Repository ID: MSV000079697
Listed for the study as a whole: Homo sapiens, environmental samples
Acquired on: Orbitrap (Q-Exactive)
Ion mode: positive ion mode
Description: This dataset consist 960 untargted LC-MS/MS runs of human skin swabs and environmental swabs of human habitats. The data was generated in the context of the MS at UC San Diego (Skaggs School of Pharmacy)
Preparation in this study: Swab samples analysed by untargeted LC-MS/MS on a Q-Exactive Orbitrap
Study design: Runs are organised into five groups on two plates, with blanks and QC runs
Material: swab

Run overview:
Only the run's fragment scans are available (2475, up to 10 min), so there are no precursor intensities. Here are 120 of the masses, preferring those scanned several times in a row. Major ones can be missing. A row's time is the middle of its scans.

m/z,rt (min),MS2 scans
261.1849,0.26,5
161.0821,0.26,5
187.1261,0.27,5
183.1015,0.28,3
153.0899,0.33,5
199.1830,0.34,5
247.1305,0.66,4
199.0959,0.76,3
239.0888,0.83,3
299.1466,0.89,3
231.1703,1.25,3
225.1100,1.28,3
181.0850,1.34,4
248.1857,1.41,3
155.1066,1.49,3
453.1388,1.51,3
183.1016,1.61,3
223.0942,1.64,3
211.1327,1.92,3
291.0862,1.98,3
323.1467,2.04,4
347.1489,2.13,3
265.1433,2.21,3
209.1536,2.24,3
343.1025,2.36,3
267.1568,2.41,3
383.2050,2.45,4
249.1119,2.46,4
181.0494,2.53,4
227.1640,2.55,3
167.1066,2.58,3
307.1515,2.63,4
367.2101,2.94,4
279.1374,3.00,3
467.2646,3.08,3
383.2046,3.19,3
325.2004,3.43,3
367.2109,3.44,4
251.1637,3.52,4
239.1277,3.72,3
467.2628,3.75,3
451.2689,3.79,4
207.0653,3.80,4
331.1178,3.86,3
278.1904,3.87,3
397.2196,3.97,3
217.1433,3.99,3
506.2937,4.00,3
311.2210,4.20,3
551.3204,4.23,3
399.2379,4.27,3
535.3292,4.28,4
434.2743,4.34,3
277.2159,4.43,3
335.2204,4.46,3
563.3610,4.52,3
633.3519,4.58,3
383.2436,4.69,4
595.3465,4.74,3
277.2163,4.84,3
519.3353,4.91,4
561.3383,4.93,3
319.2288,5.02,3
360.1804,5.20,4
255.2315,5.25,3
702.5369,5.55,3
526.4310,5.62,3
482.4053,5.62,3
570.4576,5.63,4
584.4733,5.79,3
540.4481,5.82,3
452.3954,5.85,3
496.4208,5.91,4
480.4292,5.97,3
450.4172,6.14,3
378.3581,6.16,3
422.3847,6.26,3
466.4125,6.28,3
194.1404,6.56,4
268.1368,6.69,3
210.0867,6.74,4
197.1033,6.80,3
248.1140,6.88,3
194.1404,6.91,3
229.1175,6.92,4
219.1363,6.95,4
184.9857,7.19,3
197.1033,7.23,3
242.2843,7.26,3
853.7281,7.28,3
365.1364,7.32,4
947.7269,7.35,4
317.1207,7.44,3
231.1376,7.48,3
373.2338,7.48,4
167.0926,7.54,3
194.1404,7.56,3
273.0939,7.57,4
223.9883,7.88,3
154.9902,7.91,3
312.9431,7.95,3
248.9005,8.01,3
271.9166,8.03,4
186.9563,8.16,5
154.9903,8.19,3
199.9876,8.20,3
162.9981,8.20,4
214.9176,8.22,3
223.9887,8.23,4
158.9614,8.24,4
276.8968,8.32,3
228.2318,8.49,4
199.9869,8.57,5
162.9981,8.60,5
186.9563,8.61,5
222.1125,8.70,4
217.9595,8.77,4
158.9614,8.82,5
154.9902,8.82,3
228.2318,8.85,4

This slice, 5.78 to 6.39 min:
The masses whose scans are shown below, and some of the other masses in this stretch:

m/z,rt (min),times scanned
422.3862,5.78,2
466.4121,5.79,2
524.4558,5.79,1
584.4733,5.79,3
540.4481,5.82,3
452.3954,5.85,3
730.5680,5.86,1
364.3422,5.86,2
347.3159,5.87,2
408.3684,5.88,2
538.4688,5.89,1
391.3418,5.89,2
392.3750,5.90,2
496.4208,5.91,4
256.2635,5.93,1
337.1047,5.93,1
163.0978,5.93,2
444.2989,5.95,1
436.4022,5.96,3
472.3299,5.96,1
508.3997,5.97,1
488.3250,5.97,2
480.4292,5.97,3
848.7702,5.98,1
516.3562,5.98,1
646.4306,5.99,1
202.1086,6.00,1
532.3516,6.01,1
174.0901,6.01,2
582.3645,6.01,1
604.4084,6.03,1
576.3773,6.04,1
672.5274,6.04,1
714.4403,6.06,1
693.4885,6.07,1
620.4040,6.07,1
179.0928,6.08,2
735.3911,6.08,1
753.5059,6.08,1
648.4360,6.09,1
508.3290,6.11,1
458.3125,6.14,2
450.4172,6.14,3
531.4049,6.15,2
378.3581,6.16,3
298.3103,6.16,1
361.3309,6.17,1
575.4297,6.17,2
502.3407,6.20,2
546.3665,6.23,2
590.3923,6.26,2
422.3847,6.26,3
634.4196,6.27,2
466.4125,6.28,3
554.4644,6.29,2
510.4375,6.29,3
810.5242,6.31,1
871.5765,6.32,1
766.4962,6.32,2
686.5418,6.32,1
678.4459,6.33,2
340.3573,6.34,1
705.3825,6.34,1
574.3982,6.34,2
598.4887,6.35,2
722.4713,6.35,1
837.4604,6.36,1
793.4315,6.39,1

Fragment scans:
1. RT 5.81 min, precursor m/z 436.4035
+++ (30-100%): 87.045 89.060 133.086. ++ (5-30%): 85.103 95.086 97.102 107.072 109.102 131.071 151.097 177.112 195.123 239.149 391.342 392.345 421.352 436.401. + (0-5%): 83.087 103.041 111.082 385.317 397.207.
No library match. Formula: undetermined. Fragments with one fitting formula: 151.097 C6H15O4+, 133.086 C6H13O3+, 131.071 C6H11O3+, 109.102 C8H13+, 97.102 C7H13+, 95.086 C7H11+, 89.060 C4H9O2+, 87.045 C4H7O2+.

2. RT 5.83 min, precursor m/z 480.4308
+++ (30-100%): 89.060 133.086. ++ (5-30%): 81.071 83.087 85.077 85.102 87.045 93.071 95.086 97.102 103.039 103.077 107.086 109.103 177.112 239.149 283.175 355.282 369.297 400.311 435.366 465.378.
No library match. Formula: undetermined. Fragments with one fitting formula: 133.086 C6H13O3+, 107.086 C8H11+, 103.039 C4H7O3+, 97.102 C7H13+, 95.086 C7H11+, 89.060 C4H9O2+, 87.045 C4H7O2+, 85.102 C6H13+, 81.071 C6H9+.

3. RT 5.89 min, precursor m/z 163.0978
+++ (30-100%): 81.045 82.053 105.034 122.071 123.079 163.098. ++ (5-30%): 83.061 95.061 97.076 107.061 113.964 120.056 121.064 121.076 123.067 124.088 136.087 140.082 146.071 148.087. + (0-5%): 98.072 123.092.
Composition C8H11N4+; not identified further. Estimated probability 1.00.
Fragment ions:
- m/z 81.045 C4H5N2+ loss of C4H6N2
- m/z 83.061 C4H7N2+ loss of C4H4N2
- m/z 95.061 C5H7N2+ loss of C3H4N2
- m/z 97.076 C5H9N2+ loss of C3H2N2
- m/z 98.072 C4H8N3+ loss of C4H3N
- m/z 107.061 C6H7N2+ loss of C2H4N2
- m/z 120.056 C6H6N3+ loss of C2H5N
- m/z 121.076 C7H9N2+ loss of CH2N2
- m/z 122.071 C6H8N3+ loss of C2H3N
- m/z 124.088 C6H10N3+ loss of C2HN
- m/z 136.087 C7H10N3+ loss of HCN
- m/z 146.071 C8H8N3+ loss of NH3
- m/z 163.098 precursor

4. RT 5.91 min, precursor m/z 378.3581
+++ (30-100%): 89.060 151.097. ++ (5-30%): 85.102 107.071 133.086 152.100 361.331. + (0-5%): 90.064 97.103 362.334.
Tentatively 2-[2-(2-pentadecoxyethoxy)ethoxy]ethanol, CCCCCCCCCCCCCCCOCCOCCOCCO or a related isomer (C21H44O4, [M+NH4]+). Estimated probability 0.66. Likely class: Organooxygen compounds.
Fragment ions:
- m/z 85.102 C6H13+
- m/z 107.071 C4H11O3+
- m/z 151.097 C6H15O4+
- m/z 361.331 C21H45O4+ loss of NH3

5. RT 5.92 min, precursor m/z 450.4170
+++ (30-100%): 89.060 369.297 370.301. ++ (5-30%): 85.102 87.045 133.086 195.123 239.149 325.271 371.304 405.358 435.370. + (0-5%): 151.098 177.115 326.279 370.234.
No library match. Formula: undetermined. Fragments with one fitting formula: 133.086 C6H13O3+, 89.060 C4H9O2+, 87.045 C4H7O2+, 85.102 C6H13+.

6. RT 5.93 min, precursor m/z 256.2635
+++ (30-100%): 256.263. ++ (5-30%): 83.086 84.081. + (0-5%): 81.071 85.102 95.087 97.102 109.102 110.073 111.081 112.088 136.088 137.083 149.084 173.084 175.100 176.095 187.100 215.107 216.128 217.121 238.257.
Composition C16H34NO+; not identified further.

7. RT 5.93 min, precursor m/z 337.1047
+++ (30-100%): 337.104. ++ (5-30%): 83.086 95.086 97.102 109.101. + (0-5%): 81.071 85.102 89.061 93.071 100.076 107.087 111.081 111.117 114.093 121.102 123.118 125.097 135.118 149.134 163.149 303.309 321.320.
Composition C18H18NaO5+; not identified further. This ion alone may not settle the call.

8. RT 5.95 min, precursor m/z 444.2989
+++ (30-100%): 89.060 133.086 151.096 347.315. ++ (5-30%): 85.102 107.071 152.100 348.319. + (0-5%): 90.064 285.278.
Likely 2-[2-(2-tetradecoxyethoxy)ethoxy]ethyl hydrogen sulfate, CCCCCCCCCCCCCCOCCOCCOCCOS(=O)(=O)O or a close isomer (C20H42O7S, [M+NH4]+). Estimated probability 0.72. Likely class: Organic sulfuric acids and derivatives.
Fragment ions:
- m/z 85.102 C6H13+
- m/z 89.060 C4H9O2+
- m/z 107.071 C4H11O3+
- m/z 133.086 C6H13O3+
- m/z 151.096 C6H15O4+
- m/z 347.315 C20H43O4+ loss of H3NO3S

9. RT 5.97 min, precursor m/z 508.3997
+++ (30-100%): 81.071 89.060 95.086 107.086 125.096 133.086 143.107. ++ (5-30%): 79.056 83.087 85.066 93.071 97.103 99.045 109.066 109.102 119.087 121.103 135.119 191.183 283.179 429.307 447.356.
C30H54NO5+; most likely C30H50O5 as [M+NH4]+. No structure assigned. Estimated probability 0.85.
Fragment ions:
- m/z 81.071 C6H9+
- m/z 95.086 C7H11+
- m/z 99.045 C5H7O2+
- m/z 107.086 C8H11+
- m/z 109.102 C8H13+
- m/z 143.107 C8H15O2+

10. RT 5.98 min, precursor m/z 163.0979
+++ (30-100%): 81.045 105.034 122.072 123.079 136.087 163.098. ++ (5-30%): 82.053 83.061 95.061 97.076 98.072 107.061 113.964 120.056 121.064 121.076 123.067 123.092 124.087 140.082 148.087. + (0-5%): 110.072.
Composition C8H11N4+; not identified further. Estimated probability 1.00.
Fragment ions:
- m/z 81.045 C4H5N2+ loss of C4H6N2
- m/z 83.061 C4H7N2+ loss of C4H4N2
- m/z 95.061 C5H7N2+ loss of C3H4N2
- m/z 97.076 C5H9N2+ loss of C3H2N2
- m/z 98.072 C4H8N3+ loss of C4H3N
- m/z 107.061 C6H7N2+ loss of C2H4N2
- m/z 110.072 C5H8N3+ loss of C3H3N
- m/z 120.056 C6H6N3+ loss of C2H5N
- m/z 121.076 C7H9N2+ loss of CH2N2
- m/z 122.072 C6H8N3+ loss of C2H3N
- m/z 124.087 C6H10N3+ loss of C2HN
- m/z 136.087 C7H10N3+ loss of HCN
- m/z 163.098 precursor

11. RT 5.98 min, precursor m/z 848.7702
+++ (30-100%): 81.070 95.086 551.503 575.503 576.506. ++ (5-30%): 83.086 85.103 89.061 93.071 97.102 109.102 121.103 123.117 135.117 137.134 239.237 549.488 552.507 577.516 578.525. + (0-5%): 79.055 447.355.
triacylglycerol; TG 50:2; C53H98O6; [M+NH4]+. Sum composition; the individual chains are not resolved.
Fragment ions:
- m/z 81.070 C6H9+
- m/z 83.086 C6H11+
- m/z 95.086 C7H11+
- m/z 97.102 C7H13+
- m/z 109.102 C8H13+
- m/z 123.117 C9H15+
- m/z 135.117 C10H15+
- m/z 239.237 C16H31O+
- m/z 549.488 C35H65O4+
- m/z 551.503 C35H67O4+
- m/z 575.503 C37H67O4+

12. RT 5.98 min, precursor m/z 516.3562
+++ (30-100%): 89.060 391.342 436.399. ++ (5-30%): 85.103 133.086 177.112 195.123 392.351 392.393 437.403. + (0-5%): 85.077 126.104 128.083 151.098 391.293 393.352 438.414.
Ion formula probably C24H54NO8S+. The call may need more than this one scan. Estimated probability 0.60.
Fragment ions:
- m/z 89.060 C4H9O2+
- m/z 133.086 C6H13O3+
- m/z 177.112 C8H17O4+
- m/z 195.123 C8H19O5+
- m/z 391.342 C22H47O5+ loss of C2H7NO3S

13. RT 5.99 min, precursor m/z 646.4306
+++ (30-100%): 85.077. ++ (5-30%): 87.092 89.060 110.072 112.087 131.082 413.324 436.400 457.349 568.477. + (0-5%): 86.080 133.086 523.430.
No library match. Formula: undetermined. Fragments with one fitting formula: 131.082 C5H11N2O2+, 112.087 C5H10N3+, 110.072 C5H8N3+, 89.060 C4H9O2+, 87.092 C4H11N2+, 85.077 C4H9N2+.

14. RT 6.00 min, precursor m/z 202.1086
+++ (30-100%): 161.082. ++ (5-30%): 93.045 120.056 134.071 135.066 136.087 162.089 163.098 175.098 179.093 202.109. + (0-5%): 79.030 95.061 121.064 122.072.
Composition C10H12N5+; not identified further. Estimated probability 0.99.
Fragment ions:
- m/z 79.030 C4H3N2+ loss of C6H9N3
- m/z 93.045 C5H5N2+ loss of C5H7N3
- m/z 95.061 C5H7N2+ loss of C5H5N3
- m/z 120.056 C6H6N3+ loss of C4H6N2
- m/z 122.072 C6H8N3+ loss of C4H4N2
- m/z 134.071 C7H8N3+ loss of C3H4N2
- m/z 135.066 C6H7N4+ loss of C4H5N
- m/z 136.087 C7H10N3+ loss of C3H2N2
- m/z 161.082 C8H9N4+ loss of C2H3N
- m/z 163.098 C8H11N4+ loss of C2HN
- m/z 175.098 C9H11N4+ loss of HCN
- m/z 202.109 precursor

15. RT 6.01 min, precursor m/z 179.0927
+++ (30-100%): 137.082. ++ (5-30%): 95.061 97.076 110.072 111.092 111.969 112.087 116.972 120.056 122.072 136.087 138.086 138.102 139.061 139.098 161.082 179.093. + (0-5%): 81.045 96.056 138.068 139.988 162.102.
C8H11N4O+; most likely C8H10N4O as [M+H]+. No structure assigned. Estimated probability 0.84.
Fragment ions:
- m/z 95.061 C5H7N2+ loss of C3H4N2O
- m/z 96.056 C4H6N3+ loss of C4H5NO
- m/z 97.076 C5H9N2+ loss of C3H2N2O
- m/z 110.072 C5H8N3+ loss of C3H3NO
- m/z 111.092 C6H11N2+ loss of C2N2O
- m/z 112.087 C5H10N3+ loss of C3HNO
- m/z 120.056 C6H6N3+ loss of C2H5NO
- m/z 122.072 C6H8N3+ loss of C2H3NO
- m/z 136.087 C7H10N3+ loss of HNCO
- m/z 137.082 C6H9N4+ loss of C2H2O
- m/z 139.061 C5H7N4O+ loss of C3H4
- m/z 161.082 C8H9N4+ loss of H2O
- m/z 179.093 precursor

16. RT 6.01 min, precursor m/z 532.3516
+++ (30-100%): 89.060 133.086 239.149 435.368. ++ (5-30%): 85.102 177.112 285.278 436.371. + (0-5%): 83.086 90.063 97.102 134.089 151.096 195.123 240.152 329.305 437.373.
Tentatively CCCCCCCCCCCCCCOCCOCCOCCOCCOCCOS(=O)(=O)O or a related isomer (C24H50O9S, [M+NH4]+). Estimated probability 0.59. Likely class: Organic sulfuric acids and derivatives.
Fragment ions:
- m/z 85.102 C6H13+
- m/z 89.060 C4H9O2+
- m/z 133.086 C6H13O3+
- m/z 151.096 C6H15O4+
- m/z 177.112 C8H17O4+
- m/z 239.149 C10H23O6+
- m/z 285.278 C18H37O2+
- m/z 435.368 C24H51O6+ loss of H3NO3S

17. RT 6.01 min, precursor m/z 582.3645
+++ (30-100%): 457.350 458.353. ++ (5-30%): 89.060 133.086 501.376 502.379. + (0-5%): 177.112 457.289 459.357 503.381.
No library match. Formula: undetermined. Fragments with one fitting formula: 133.086 C6H13O3+, 89.060 C4H9O2+.

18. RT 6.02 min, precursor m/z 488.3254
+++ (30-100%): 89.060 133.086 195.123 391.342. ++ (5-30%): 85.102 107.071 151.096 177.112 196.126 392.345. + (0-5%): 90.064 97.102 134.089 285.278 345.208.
Likely CCCCCCCCCCCCCCOCCOCCOCCOCCOS(=O)(=O)O or a close isomer (C22H46O8S, [M+NH4]+). Estimated probability 0.74. Likely class: Organic sulfuric acids and derivatives.
Fragment ions:
- m/z 85.102 C6H13+
- m/z 89.060 C4H9O2+
- m/z 107.071 C4H11O3+
- m/z 133.086 C6H13O3+
- m/z 151.096 C6H15O4+
- m/z 177.112 C8H17O4+
- m/z 195.123 C8H19O5+
- m/z 391.342 C22H47O5+ loss of H3NO3S

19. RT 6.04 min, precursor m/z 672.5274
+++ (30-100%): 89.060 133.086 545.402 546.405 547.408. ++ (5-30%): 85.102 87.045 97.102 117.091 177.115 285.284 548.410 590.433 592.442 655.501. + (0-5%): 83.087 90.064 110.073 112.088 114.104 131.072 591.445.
Composition C34H74NO11+; not identified further. Estimated probability 0.95. Likely class: Organooxygen compounds.
Fragment ions:
- m/z 85.102 C6H13+
- m/z 87.045 C4H7O2+
- m/z 89.060 C4H9O2+
- m/z 97.102 C7H13+
- m/z 117.091 C6H13O2+
- m/z 133.086 C6H13O3+
- m/z 177.115 C11H15NO+•
- m/z 592.442 C31H62NO9+
- m/z 655.501 C34H71O11+ loss of NH3

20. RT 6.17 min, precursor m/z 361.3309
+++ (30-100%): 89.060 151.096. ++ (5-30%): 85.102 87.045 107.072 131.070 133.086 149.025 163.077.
This mass peaks at the same time as that of scan 4, and together they fit one molecule, C21H44O4, as [M+NH4]+ there and [M+H]+ here. Tentatively 2-[2-(2-pentadecoxyethoxy)ethoxy]ethanol, CCCCCCCCCCCCCCCOCCOCCOCCO or a related isomer (C21H44O4, [M+H]+). Estimated probability 0.54. Likely class: Organooxygen compounds.
Fragment ions:
- m/z 85.102 C6H13+
- m/z 87.045 C4H7O2+
- m/z 131.070 C6H11O3+
- m/z 151.096 C6H15O4+

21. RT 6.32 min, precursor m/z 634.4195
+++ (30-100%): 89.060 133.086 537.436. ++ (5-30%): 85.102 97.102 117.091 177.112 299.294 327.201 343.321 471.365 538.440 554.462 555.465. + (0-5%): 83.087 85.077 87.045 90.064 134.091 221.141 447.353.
C29H64NO11S+; most likely C29H60O11S as [M+NH4]+. No structure assigned. Estimated probability 0.87.
Fragment ions:
- m/z 85.102 C6H13+
- m/z 89.060 C4H9O2+
- m/z 97.102 C7H13+
- m/z 117.091 C6H13O2+
- m/z 133.086 C6H13O3+
- m/z 177.112 C8H17O4+
- m/z 299.294 C19H39O2+
- m/z 327.201 C14H31O8+
- m/z 343.321 C21H43O3+
- m/z 537.436 C29H61O8+ loss of H3NO3S
Possible structures for C29H60O11S [M+NH4]+ (probability):
- 0.15 CCCCCCCCCCCCCCCOCCOCCOCCOCCOCCOCCOCCOS(=O)(=O)O (in silico)
- 0.85 none of these

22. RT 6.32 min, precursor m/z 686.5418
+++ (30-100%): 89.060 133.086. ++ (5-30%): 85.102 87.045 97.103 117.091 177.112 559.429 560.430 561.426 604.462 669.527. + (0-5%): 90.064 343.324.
Tentatively CCCCCCCCCCCCCCCOCCOCCOCCOCCOCCOCCOCCOCCOCCOCCO or a related isomer (C35H72O11, [M+NH4]+). Estimated probability 0.61. Likely class: Organooxygen compounds.
Fragment ions:
- m/z 85.102 C6H13+
- m/z 89.060 C4H9O2+
- m/z 117.091 C6H13O2+
- m/z 133.086 C6H13O3+
- m/z 177.112 C8H17O4+

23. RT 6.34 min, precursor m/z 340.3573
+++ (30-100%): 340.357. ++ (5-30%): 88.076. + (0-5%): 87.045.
Ion formula probably C22H46NO+. Estimated probability 0.89.
Fragment ions:
- m/z 88.076 C4H10NO+
- m/z 340.357 precursor

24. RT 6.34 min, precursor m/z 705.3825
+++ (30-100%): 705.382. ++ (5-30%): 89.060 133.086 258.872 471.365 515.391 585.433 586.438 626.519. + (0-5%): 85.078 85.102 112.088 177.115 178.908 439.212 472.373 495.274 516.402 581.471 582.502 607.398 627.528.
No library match. Formula: undetermined. Fragments with one fitting formula: 133.086 C6H13O3+, 89.060 C4H9O2+.

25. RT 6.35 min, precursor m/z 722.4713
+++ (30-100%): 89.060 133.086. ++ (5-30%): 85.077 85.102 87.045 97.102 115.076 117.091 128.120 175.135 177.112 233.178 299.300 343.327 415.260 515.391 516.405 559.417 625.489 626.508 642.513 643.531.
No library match. Formula: undetermined. Losses from the precursor: SO3 to 642.513. Fragments with one fitting formula: 133.086 C6H13O3+, 117.091 C6H13O2+, 115.076 C6H11O2+, 89.060 C4H9O2+, 87.045 C4H7O2+, 85.102 C6H13+.

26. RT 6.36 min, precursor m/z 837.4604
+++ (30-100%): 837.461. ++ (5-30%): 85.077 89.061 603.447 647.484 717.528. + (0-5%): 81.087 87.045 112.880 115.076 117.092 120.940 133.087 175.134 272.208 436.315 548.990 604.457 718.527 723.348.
Ion formula probably C48H71O8P2+. This ion alone may not settle the call.

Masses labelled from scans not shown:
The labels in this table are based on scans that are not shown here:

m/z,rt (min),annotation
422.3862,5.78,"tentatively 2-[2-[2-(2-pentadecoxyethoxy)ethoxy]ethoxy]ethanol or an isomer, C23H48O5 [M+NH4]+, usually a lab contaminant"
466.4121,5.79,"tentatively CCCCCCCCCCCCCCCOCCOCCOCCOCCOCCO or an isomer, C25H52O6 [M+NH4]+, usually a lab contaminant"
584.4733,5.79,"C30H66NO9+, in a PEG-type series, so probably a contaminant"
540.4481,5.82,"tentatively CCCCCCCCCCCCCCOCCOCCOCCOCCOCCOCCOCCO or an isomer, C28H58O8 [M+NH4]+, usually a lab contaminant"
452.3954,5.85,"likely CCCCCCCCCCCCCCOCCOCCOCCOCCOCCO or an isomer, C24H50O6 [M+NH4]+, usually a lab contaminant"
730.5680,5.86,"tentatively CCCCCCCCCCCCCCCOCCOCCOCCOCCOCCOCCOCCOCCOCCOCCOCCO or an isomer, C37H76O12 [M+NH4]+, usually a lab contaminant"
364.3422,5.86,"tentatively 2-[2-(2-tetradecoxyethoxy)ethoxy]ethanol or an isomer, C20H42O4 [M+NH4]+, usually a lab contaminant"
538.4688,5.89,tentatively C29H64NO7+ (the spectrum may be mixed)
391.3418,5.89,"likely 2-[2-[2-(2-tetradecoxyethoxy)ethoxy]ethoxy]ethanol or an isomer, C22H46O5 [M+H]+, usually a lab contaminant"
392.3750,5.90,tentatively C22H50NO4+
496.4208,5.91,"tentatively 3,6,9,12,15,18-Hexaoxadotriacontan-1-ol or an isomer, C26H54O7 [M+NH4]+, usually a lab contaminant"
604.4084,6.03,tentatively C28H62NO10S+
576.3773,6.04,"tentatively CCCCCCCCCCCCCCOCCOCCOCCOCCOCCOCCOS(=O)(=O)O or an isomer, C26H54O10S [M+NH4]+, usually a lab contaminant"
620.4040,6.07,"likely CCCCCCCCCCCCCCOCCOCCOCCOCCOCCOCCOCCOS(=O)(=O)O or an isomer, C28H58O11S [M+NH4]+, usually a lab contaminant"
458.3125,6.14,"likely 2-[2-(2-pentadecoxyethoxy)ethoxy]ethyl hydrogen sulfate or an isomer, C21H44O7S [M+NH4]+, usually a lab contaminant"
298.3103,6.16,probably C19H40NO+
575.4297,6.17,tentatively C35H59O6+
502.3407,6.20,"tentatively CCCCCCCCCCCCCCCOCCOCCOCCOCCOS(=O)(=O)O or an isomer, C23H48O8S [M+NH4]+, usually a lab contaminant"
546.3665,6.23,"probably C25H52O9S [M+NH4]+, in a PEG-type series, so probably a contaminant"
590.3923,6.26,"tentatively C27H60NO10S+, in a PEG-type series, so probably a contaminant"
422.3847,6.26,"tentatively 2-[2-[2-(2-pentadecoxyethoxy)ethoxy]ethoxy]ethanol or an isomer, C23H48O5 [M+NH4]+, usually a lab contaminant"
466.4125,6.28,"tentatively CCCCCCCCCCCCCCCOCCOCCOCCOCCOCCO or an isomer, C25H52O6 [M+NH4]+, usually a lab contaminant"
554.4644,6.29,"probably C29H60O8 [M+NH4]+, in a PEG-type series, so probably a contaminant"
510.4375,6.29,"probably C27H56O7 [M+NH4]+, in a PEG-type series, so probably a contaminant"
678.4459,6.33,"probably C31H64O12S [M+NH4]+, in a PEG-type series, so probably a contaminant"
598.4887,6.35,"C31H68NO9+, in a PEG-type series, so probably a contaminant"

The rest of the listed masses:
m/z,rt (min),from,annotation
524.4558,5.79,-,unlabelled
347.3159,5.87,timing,"probably [M+H]+ of the molecule that gives 364.3422 (tentatively 2-[2-(2-tetradecoxyethoxy)ethoxy]ethanol or an isomer), usually a lab contaminant"
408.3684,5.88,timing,"probably [M+NH4]+ of the molecule that gives 391.3418 (C22H46O5), usually a lab contaminant"
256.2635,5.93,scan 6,probably C16H34NO+
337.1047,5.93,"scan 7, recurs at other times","probably C18H18NaO5+ (perhaps background, or a peak's tail)"
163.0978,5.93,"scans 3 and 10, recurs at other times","C8H11N4+ (perhaps background, or a peak's tail)"
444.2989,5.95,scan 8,"likely 2-[2-(2-tetradecoxyethoxy)ethoxy]ethyl hydrogen sulfate or an isomer, C20H42O7S [M+NH4]+, usually a lab contaminant"
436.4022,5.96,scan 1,unlabelled
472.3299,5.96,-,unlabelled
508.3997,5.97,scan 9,probably C30H50O5 [M+NH4]+
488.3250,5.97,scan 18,"likely CCCCCCCCCCCCCCOCCOCCOCCOCCOS(=O)(=O)O or an isomer, C22H46O8S [M+NH4]+, usually a lab contaminant"
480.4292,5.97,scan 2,unlabelled
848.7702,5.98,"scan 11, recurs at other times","TG 50:2, C53H98O6 [M+NH4]+ (perhaps background, or a peak's tail)"
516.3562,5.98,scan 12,tentatively C24H54NO8S+
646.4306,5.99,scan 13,unlabelled
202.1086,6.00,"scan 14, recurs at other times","C10H12N5+ (perhaps background, or a peak's tail)"
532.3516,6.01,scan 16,"tentatively CCCCCCCCCCCCCCOCCOCCOCCOCCOCCOS(=O)(=O)O or an isomer, C24H50O9S [M+NH4]+, usually a lab contaminant"
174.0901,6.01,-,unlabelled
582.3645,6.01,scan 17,unlabelled
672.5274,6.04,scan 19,"C34H74NO11+, in a PEG-type series, so probably a contaminant"
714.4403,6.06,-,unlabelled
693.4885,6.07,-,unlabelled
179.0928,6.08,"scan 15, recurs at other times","probably C8H10N4O [M+H]+ (perhaps background, or a peak's tail)"
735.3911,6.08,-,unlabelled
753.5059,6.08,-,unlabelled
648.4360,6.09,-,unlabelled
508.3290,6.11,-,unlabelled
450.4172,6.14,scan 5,unlabelled
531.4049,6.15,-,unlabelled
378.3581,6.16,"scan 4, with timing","probably [M+NH4]+ of the molecule that gives 361.3309 (tentatively 2-[2-(2-pentadecoxyethoxy)ethoxy]ethanol or an isomer), usually a lab contaminant"
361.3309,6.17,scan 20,"tentatively 2-[2-(2-pentadecoxyethoxy)ethoxy]ethanol or an isomer, C21H44O4 [M+H]+, usually a lab contaminant"
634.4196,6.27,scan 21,"probably C29H60O11S [M+NH4]+, in a PEG-type series, so probably a contaminant"
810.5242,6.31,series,"likely an ethoxylated polymer, one of a series with steps of C2H4O"
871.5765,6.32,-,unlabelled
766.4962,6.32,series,"likely an ethoxylated polymer, one of a series with steps of C2H4O"
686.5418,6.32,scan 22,"tentatively CCCCCCCCCCCCCCCOCCOCCOCCOCCOCCOCCOCCOCCOCCOCCO or an isomer, C35H72O11 [M+NH4]+, usually a lab contaminant"
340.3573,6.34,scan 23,tentatively C22H46NO+
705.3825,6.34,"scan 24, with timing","probably [M+2Na-H]+ of the molecule that gives 678.4459 (C31H64O12S), in a PEG-type series, so probably a contaminant"
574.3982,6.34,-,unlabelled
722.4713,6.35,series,"likely an ethoxylated polymer, one of a series with steps of C2H4O"
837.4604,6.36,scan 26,tentatively C48H71O8P2+
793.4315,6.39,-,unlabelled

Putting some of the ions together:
- At 5.86 min, 2 masses probably come from one molecule, tentatively 2-[2-(2-tetradecoxyethoxy)ethoxy]ethanol or an isomer (C20H42O4), usually a lab contaminant: 364.3422 [M+NH4]+ and 347.3159 [M+H]+.
- At 5.89 min, 2 masses probably come from one molecule, likely 2-[2-[2-(2-tetradecoxyethoxy)ethoxy]ethoxy]ethanol or an isomer (C22H46O5), usually a lab contaminant: 391.3418 [M+H]+ and 408.3684 [M+NH4]+.
- At 6.17 min, 2 masses probably come from one molecule, tentatively 2-[2-(2-pentadecoxyethoxy)ethoxy]ethanol or an isomer (C21H44O4), usually a lab contaminant: 361.3309 [M+H]+ and 378.3581 [M+NH4]+.
- At 6.33 min, 2 masses probably come from one molecule, C31H64O12S, in a PEG-type series, so probably a contaminant: 678.4459 [M+NH4]+ and 705.3825 [M+2Na-H]+.